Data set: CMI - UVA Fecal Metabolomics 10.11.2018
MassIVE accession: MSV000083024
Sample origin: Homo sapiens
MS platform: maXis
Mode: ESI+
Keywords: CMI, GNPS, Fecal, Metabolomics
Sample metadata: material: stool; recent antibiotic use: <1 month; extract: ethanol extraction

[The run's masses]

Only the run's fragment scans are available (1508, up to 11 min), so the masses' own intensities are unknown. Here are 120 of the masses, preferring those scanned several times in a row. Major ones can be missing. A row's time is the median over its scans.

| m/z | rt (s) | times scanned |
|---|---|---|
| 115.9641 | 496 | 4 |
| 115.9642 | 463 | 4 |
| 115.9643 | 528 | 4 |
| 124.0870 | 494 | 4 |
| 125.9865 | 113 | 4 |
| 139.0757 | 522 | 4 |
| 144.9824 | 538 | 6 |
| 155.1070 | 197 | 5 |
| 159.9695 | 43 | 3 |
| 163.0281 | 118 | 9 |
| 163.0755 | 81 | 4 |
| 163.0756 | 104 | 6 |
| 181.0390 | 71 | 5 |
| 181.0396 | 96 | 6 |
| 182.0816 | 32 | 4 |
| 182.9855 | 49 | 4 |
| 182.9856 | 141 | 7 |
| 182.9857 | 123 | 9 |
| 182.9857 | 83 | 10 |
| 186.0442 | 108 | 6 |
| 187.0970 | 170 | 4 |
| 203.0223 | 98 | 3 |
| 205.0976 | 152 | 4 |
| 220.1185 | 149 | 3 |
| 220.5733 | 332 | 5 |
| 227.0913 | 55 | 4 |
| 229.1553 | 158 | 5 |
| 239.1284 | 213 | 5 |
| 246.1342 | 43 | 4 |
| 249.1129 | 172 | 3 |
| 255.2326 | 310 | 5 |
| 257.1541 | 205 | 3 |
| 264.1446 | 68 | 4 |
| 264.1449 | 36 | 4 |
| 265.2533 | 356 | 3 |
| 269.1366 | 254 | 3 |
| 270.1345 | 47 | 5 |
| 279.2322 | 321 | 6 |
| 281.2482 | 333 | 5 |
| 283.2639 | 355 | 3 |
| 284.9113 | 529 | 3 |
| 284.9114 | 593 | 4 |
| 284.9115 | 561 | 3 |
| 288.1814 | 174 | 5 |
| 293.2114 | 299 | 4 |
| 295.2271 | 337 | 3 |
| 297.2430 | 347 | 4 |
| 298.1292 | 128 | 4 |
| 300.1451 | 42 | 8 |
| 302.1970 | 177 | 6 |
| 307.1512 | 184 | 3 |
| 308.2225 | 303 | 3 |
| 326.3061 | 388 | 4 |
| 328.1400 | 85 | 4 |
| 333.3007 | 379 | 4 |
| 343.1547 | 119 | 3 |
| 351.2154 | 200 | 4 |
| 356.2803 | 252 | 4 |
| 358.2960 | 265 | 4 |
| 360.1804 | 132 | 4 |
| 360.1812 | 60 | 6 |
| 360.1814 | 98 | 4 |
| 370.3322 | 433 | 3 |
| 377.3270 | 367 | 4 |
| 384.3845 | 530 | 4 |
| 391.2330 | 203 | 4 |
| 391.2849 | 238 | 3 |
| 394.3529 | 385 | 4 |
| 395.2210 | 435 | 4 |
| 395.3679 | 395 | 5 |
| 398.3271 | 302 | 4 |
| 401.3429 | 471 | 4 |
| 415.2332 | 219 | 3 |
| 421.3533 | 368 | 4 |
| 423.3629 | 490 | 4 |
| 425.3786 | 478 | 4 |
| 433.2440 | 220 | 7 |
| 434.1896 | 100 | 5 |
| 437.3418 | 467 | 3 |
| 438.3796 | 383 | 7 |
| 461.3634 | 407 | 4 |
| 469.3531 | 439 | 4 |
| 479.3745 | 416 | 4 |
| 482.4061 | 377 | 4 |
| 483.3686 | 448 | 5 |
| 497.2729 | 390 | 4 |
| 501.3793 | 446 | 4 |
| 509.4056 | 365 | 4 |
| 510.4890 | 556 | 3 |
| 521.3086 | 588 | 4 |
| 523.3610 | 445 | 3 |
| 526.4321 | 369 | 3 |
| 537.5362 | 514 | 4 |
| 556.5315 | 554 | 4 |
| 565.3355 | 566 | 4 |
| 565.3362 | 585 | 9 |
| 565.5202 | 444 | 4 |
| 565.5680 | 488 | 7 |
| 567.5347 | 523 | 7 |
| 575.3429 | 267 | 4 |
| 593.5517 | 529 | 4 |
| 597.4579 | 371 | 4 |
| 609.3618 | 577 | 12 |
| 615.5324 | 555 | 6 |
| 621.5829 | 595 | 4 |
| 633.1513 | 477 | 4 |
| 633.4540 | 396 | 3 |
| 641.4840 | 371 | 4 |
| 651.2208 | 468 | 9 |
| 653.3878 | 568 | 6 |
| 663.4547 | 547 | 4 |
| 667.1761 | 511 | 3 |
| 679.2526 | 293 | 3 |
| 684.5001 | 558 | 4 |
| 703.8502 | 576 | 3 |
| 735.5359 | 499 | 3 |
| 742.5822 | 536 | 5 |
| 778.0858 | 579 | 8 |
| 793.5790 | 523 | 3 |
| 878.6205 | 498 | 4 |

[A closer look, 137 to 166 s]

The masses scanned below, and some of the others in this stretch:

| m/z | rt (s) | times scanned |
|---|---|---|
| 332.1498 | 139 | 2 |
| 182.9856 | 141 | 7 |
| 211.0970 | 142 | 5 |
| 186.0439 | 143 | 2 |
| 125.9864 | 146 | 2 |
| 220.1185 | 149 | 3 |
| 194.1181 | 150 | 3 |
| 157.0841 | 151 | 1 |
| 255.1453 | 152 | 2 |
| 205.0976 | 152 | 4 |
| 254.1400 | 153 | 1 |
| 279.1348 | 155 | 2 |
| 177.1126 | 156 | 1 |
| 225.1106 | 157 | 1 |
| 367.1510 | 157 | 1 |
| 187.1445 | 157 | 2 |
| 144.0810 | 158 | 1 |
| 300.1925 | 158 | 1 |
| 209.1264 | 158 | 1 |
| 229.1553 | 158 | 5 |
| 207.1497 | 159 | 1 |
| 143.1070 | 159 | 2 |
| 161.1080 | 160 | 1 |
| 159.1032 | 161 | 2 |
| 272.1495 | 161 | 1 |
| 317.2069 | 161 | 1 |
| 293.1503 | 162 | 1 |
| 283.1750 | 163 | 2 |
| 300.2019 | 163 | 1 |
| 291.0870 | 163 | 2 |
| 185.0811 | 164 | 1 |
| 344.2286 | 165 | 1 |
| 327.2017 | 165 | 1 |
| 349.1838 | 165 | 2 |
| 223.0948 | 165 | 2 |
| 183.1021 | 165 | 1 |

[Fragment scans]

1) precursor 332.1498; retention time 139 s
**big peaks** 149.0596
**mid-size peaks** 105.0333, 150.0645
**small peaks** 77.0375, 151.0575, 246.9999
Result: [M+NH4]+ of C18H18O5, probably Diethylene glycol dibenzoate, O=C(OCCOCCOC(=O)c1ccccc1)c1ccccc1. A better scan would help confirm this.
Peak formulas, by exact mass:
105.0333 C7H5O+ benzoyl
149.0596 C9H9O2+
Structure candidates for C18H18O5 [M+NH4]+, most likely first:
Diethylene glycol dibenzoate, O=C(OCCOCCOC(=O)c1ccccc1)c1ccccc1: 0.85
not listed: 0.15

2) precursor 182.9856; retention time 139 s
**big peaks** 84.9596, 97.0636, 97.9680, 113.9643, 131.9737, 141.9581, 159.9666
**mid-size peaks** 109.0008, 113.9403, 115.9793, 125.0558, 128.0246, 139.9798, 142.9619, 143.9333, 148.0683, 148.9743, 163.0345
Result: Reads as inorganic or metal-containing ion.

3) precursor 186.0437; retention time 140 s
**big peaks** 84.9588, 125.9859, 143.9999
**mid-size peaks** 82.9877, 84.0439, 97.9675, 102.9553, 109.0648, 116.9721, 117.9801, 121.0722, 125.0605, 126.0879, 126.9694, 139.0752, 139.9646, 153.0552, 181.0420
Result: Mass differences fit C3H9N to 126.9694, C5H8 to 117.9801. Fragments with one fitting formula: 125.0605 C7H9O2+, 109.0648 C7H9O+, 84.0439 C4H6NO+. Formula: undetermined. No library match.

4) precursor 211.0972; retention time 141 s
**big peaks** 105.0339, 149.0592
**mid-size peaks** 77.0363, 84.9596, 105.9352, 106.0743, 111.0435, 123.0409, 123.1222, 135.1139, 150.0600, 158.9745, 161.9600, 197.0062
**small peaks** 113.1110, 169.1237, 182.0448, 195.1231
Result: Ion C11H15O4+, likely [M+H]+ of C11H14O4; structure open.
Peak formulas, by exact mass:
105.0339 C7H5O+
111.0435 C6H7O2+
149.0592 C9H9O2+ loss of C2H6O2
Structure candidates for C11H14O4 [M+H]+, most likely first:
2-(2-Hydroxyethoxy)ethyl benzoate, O=C(OCCOCCO)c1ccccc1: 0.30
2-(methoxymethoxy)ethyl benzoate, COCOCCOC(=O)c1ccccc1: 0.04
not listed: 0.66

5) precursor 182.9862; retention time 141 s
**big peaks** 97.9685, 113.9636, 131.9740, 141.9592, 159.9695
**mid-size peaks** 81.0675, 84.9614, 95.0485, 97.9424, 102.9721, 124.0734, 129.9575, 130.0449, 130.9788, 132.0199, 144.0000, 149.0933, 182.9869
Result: Reads as inorganic or metal-containing ion.

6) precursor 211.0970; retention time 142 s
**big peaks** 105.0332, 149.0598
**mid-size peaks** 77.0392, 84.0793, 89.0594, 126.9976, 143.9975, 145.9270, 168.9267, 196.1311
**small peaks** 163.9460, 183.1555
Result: [M+H]+ of C11H14O4, probably 2-(2-Hydroxyethoxy)ethyl benzoate, O=C(OCCOCCO)c1ccccc1.
Peak formulas, by exact mass:
77.0392 C6H5+ phenyl
89.0594 C4H9O2+
105.0332 C7H5O+ benzoyl
149.0598 C9H9O2+ loss of C2H6O2
Structure candidates for C11H14O4 [M+H]+, most likely first:
2-(2-Hydroxyethoxy)ethyl benzoate, O=C(OCCOCCO)c1ccccc1: 0.73
not listed: 0.27

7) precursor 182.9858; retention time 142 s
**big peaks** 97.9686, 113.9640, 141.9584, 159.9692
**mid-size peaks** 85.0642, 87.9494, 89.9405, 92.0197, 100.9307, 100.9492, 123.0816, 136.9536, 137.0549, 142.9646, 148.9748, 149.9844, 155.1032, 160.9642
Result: Reads as inorganic or metal-containing ion.

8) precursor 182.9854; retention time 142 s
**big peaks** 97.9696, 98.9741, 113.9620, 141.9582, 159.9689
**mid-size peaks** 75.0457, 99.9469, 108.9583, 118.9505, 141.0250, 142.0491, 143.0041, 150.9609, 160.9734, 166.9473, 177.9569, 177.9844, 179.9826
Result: Reads as inorganic or metal-containing ion.

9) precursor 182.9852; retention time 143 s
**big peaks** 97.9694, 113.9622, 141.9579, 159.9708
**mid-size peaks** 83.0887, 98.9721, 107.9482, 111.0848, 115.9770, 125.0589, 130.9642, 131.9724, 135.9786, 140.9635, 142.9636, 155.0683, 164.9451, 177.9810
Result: Reads as inorganic or metal-containing ion.

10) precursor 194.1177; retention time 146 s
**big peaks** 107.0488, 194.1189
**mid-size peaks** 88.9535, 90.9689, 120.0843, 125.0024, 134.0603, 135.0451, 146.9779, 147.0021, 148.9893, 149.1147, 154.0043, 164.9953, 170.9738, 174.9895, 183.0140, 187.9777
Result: Ion C11H16NO2+, likely [M+H]+ of C11H15NO2; structure open. Some main peaks are unassigned, so the spectrum may be mixed.

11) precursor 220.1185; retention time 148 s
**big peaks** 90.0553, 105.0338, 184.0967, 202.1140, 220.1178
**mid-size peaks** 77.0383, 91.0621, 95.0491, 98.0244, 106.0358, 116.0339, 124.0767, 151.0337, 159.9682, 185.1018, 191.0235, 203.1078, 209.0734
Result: [M+H]+ of C9H17NO5; best candidate, uncertain: pantothenic acid, CC(C)(CO)C(O)C(=O)NCCC(=O)O.
Peak formulas, by exact mass:
77.0383 C6H5+
90.0553 C3H8NO2+
95.0491 C6H7O+
98.0244 C4H4NO2+
105.0338 C7H5O+
116.0339 C4H6NO3+
124.0767 C7H10NO+
184.0967 C9H14NO3+ loss of 2 H2O
220.1178 C9H18NO5+ precursor
Structure candidates for C9H17NO5 [M+H]+, most likely first:
pantothenic acid, CC(C)(CO)C(O)C(=O)NCCC(=O)O: 0.56
Hyacinthacine c4, CC1C(O)C(O)C2C(O)C(O)C(CO)N12: 0.04
COC(=O)CNC(=O)C(O)C(C)(C)CO: 0.03
not listed: 0.37

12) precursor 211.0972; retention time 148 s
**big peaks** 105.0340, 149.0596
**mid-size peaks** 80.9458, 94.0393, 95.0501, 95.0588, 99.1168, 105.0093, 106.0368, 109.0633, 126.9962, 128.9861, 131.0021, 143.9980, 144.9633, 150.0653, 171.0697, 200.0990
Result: [M+H]+ of C11H14O4, probably 2-(2-Hydroxyethoxy)ethyl benzoate, O=C(OCCOCCO)c1ccccc1. A better scan would help confirm this.
Peak formulas, by exact mass:
95.0501 C6H7O+
105.0340 C7H5O+ benzoyl
149.0596 C9H9O2+ loss of C2H6O2
Structure candidates for C11H14O4 [M+H]+, most likely first:
2-(2-Hydroxyethoxy)ethyl benzoate, O=C(OCCOCCO)c1ccccc1: 0.77
not listed: 0.23

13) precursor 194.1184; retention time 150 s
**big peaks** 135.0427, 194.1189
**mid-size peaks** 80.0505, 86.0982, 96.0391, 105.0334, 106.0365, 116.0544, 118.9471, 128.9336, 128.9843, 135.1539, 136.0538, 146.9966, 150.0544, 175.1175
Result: The ion is C11H16NO2+. A better scan would help confirm this.

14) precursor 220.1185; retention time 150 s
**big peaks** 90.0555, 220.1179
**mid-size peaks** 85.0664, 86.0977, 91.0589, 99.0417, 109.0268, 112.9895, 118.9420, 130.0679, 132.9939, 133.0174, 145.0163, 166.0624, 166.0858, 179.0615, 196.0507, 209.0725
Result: [M+H]+ of C9H17NO5; best candidate, uncertain: pantothenic acid, CC(C)(CO)C(O)C(=O)NCCC(=O)O.

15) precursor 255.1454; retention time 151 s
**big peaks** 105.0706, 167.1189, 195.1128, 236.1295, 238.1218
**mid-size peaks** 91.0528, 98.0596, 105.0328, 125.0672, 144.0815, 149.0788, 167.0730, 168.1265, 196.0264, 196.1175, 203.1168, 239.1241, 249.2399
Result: Ion C11H19N4O3+, likely [M+H]+ of C11H18N4O3; structure open.

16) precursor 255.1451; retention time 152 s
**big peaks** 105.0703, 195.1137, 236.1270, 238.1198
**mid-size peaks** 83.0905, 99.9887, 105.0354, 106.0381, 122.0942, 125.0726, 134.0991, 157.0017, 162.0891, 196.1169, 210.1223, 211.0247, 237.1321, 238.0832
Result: Ion C11H19N4O3+, likely [M+H]+ of C11H18N4O3; structure open. A better scan would help confirm this.
Peak formulas, by exact mass:
105.0703 C8H9+
195.1137 C10H15N2O2+ loss of CH4N2O
236.1270 C11H16N4O2+•
238.1198 C11H16N3O3+ loss of NH3

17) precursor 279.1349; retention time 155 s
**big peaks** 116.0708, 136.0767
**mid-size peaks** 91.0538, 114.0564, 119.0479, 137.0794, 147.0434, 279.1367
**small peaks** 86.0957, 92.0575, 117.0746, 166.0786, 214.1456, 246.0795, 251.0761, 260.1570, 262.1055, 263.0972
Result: [M+H]+ of C14H18N2O4; a weak lead is tyrosyl-proline, NC(Cc1ccc(O)cc1)C(=O)N1CCCC1C(=O)O or something close to it. A better scan would help confirm this.
Peak formulas, by exact mass:
86.0957 C5H12N+
91.0538 C7H7+
116.0708 C5H10NO2+
136.0767 C8H10NO+
147.0434 C9H7O2+
279.1367 C14H19N2O4+ precursor
Structure candidates for C14H18N2O4 [M+H]+, most likely first:
tyrosyl-proline, NC(Cc1ccc(O)cc1)C(=O)N1CCCC1C(=O)O: 0.35
not listed: 0.65

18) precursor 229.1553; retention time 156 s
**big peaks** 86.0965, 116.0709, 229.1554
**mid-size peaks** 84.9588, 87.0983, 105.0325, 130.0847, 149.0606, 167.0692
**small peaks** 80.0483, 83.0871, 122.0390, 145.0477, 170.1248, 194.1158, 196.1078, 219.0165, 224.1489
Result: Ion C11H21N2O3+, likely [M+H]+ of C11H20N2O3; structure open.
Peak formulas, by exact mass:
86.0965 C5H12N+
116.0709 C5H10NO2+
229.1554 C11H21N2O3+ precursor
Structure candidates for C11H20N2O3 [M+H]+, most likely first:
H-Ile-Pro-OH, CCC(C)C(N)C(=O)N1CCCC1C(=O)O: 0.20
Leucylproline, CC(C)CC(N)C(=O)N1CCCC1C(=O)O: 0.17
not listed: 0.63

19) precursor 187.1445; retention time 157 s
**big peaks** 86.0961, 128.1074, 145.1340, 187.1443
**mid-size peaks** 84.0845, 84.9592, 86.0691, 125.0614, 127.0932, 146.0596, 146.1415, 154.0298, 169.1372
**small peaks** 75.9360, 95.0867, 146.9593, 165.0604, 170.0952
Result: [M+H]+ of C9H18N2O2; a weak lead is N-(5-acetamidopentyl)acetamide, CC(=O)NCCCCCNC(C)=O or something close to it. A better scan would help confirm this.
Peak formulas, by exact mass:
86.0961 C5H12N+
128.1074 C7H14NO+ loss of C2H5NO
145.1340 C7H17N2O+ loss of C2H2O
187.1443 C9H19N2O2+ precursor
Structure candidates for C9H18N2O2 [M+H]+, most likely first:
N-(5-acetamidopentyl)acetamide, CC(=O)NCCCCCNC(C)=O: 0.39
not listed: 0.61

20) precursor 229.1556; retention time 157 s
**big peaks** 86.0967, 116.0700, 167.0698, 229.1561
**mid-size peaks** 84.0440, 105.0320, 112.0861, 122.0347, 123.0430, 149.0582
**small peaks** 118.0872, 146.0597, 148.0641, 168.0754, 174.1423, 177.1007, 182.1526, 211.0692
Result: Ion C11H21N2O3+, likely [M+H]+ of C11H20N2O3; structure open.
Peak formulas, by exact mass:
84.0440 C4H6NO+
86.0967 C5H12N+
116.0700 C5H10NO2+
118.0872 C5H12NO2+
229.1561 C11H21N2O3+ precursor
Structure candidates for C11H20N2O3 [M+H]+, most likely first:
H-Ile-Pro-OH, CCC(C)C(N)C(=O)N1CCCC1C(=O)O: 0.14
Leucylproline, CC(C)CC(N)C(=O)N1CCCC1C(=O)O: 0.14
not listed: 0.72

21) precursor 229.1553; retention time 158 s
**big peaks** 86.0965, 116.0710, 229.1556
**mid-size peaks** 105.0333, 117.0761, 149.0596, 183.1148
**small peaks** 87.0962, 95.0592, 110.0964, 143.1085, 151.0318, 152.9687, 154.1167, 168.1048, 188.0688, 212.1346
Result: [M+H]+ of C11H20N2O3; a weak lead is H-Ile-Pro-OH, CCC(C)C(N)C(=O)N1CCCC1C(=O)O or something close to it. Class: Carboxylic acids and derivatives. A better scan would help confirm this.
Peak formulas, by exact mass:
86.0965 C5H12N+
105.0333 C7H5O+
116.0710 C5H10NO2+
229.1556 C11H21N2O3+ precursor
Structure candidates for C11H20N2O3 [M+H]+, most likely first:
H-Ile-Pro-OH, CCC(C)C(N)C(=O)N1CCCC1C(=O)O: 0.13
Leucylproline, CC(C)CC(N)C(=O)N1CCCC1C(=O)O: 0.08
not listed: 0.79

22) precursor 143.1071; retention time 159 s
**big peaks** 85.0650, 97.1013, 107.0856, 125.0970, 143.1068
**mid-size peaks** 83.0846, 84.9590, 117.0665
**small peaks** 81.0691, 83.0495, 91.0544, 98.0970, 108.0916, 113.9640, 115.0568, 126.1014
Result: Ion C8H15O2+, likely [M+H]+ of C8H14O2; structure open.
Peak formulas, by exact mass:
83.0495 C5H7O+ loss of C3H8O
85.0650 C5H9O+ loss of C3H6O
97.1013 C7H13+ loss of CH2O2
107.0856 C8H11+ loss of 2 H2O
125.0970 C8H13O+ loss of H2O
143.1068 C8H15O2+ precursor

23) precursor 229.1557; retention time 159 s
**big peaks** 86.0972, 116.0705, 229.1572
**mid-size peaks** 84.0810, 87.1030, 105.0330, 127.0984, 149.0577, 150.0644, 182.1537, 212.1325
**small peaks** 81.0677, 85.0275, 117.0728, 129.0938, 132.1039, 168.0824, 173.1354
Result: Ion C11H21N2O3+, likely [M+H]+ of C11H20N2O3; structure open. Class: Carboxylic acids and derivatives. A better scan would help confirm this.
Peak formulas, by exact mass:
84.0810 C5H10N+
86.0972 C5H12N+
105.0330 C7H5O+
116.0705 C5H10NO2+
229.1572 C11H21N2O3+ precursor
Structure candidates for C11H20N2O3 [M+H]+, most likely first:
H-Ile-Pro-OH, CCC(C)C(N)C(=O)N1CCCC1C(=O)O: 0.13
Leucylproline, CC(C)CC(N)C(=O)N1CCCC1C(=O)O: 0.03
not listed: 0.84

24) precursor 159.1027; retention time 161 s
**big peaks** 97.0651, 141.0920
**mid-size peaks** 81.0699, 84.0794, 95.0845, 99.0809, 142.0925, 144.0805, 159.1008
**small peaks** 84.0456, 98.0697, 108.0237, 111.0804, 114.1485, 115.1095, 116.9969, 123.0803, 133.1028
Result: Ion C8H15O3+, likely [M+H]+ of C8H14O3; structure open. A better scan would help confirm this.
Peak formulas, by exact mass:
81.0699 C6H9+ loss of C2H6O3
97.0651 C6H9O+ loss of C2H6O2
99.0809 C6H11O+ loss of C2H4O2
141.0920 C8H13O2+ loss of H2O
159.1008 C8H15O3+ precursor

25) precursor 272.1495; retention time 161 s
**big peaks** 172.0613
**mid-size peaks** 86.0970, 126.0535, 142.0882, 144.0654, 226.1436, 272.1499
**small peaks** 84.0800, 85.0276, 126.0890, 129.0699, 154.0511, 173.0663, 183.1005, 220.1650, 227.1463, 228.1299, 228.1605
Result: Mass differences fit CH2O2 to 226.1436. Ranked ion formulas (unconfirmed): C13H22NO5+ 0.92. If right, neutral C13H21NO5, [M+H]+. Under C13H22NO5+: fragments: 226.1436 C12H20NO3+, 172.0613 C7H10NO4+, 144.0654 C6H10NO3+, 86.0970 C5H12N+. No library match.

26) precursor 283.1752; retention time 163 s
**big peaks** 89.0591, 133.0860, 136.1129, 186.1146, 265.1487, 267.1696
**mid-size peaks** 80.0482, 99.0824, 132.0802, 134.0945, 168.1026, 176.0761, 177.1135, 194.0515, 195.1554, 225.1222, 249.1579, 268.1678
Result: [M+H]+ of C12H26O7; best candidate, uncertain: Hexaethylene glycol, OCCOCCOCCOCCOCCOCCO.

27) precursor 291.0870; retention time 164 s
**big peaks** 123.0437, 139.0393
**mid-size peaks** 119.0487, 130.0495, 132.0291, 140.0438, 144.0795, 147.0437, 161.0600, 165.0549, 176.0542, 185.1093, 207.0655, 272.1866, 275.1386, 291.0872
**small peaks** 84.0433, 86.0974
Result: Likely epicatechin, Oc1cc(O)c2c(c1)OC(c1ccc(O)c(O)c1)C(O)C2 or a close isomer (C15H14O6, [M+H]+).
Peak formulas, by exact mass:
119.0487 C8H7O+
123.0437 C7H7O2+
139.0393 C7H7O3+
147.0437 C9H7O2+
161.0600 C10H9O2+
165.0549 C9H9O3+
207.0655 C11H11O4+ loss of C4H4O2
291.0872 C15H15O6+ precursor
Structure candidates for C15H14O6 [M+H]+, most likely first:
epicatechin, Oc1cc(O)c2c(c1)OC(c1ccc(O)c(O)c1)C(O)C2: 0.48
Oc1cc(O)c(CC2OC2c2ccc(O)c(O)c2)c(O)c1: 0.10
not listed: 0.42

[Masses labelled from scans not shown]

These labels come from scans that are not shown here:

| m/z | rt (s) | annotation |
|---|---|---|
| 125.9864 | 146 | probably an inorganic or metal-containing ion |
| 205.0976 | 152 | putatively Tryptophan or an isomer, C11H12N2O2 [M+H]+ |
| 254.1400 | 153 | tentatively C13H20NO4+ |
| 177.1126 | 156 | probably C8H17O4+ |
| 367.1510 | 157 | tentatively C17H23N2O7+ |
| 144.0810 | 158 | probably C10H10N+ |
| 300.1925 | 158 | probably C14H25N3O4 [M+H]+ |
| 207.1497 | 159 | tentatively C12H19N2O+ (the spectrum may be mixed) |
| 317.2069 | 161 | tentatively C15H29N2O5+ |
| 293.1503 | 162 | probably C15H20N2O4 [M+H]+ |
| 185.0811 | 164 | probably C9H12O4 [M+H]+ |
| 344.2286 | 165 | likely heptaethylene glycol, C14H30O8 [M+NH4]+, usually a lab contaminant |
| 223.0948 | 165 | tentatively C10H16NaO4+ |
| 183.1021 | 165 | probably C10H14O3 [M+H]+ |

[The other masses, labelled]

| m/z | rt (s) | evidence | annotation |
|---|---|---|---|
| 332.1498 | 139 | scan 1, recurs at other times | likely Diethylene glycol dibenzoate, C18H18O5 [M+NH4]+, usually a lab contaminant (perhaps background, or a peak's tail) |
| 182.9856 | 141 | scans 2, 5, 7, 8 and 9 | probably an inorganic or metal-containing ion |
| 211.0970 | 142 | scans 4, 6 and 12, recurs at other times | likely 2-(2-Hydroxyethoxy)ethyl benzoate, C11H14O4 [M+H]+, usually a lab contaminant (perhaps background, or a peak's tail) |
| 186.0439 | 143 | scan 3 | no label |
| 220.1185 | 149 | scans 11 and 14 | tentatively pantothenic acid, C9H17NO5 [M+H]+ |
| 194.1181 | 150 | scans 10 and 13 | probably C11H15NO2 [M+H]+ (the spectrum may be mixed) |
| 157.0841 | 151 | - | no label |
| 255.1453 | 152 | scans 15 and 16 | probably C11H18N4O3 [M+H]+ |
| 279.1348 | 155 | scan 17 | tentatively tyrosyl-proline or an isomer, C14H18N2O4 [M+H]+ |
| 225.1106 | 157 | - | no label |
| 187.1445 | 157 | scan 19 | tentatively N-(5-acetamidopentyl)acetamide or an isomer, C9H18N2O2 [M+H]+ |
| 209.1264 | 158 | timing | probably [M+Na]+ of the molecule that gives 187.1445 (tentatively N-(5-acetamidopentyl)acetamide or an isomer) |
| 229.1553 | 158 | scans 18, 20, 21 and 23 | tentatively H-Ile-Pro-OH or an isomer, C11H20N2O3 [M+H]+ |
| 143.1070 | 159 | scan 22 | probably C8H14O2 [M+H]+ |
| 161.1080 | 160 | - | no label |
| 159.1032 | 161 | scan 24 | probably C8H14O3 [M+H]+ |
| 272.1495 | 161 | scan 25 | no label |
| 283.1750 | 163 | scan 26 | tentatively Hexaethylene glycol, C12H26O7 [M+H]+, usually a lab contaminant |
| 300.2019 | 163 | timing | probably [M+NH4]+ of the molecule that gives 283.1750 (tentatively Hexaethylene glycol), usually a lab contaminant |
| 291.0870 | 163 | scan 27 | likely epicatechin or an isomer, C15H14O6 [M+H]+ |
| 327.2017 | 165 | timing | probably [M+H]+ of the molecule that gives 344.2286 (likely heptaethylene glycol), usually a lab contaminant |
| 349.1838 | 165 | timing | probably [M+Na]+ of the molecule that gives 344.2286 (likely heptaethylene glycol), usually a lab contaminant |

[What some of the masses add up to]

- At 157 s, 2 masses probably come from one molecule, tentatively N-(5-acetamidopentyl)acetamide or an isomer (C9H18N2O2): 187.1445 [M+H]+ and 209.1264 [M+Na]+.
- At 163 s, 2 masses probably come from one molecule, tentatively Hexaethylene glycol (C12H26O7), usually a lab contaminant: 283.1750 [M+H]+ and 300.2019 [M+NH4]+.
- At 165 s, 3 masses probably come from one molecule, likely heptaethylene glycol (C14H30O8), usually a lab contaminant: 344.2286 [M+NH4]+, 327.2017 [M+H]+ and 349.1838 [M+Na]+.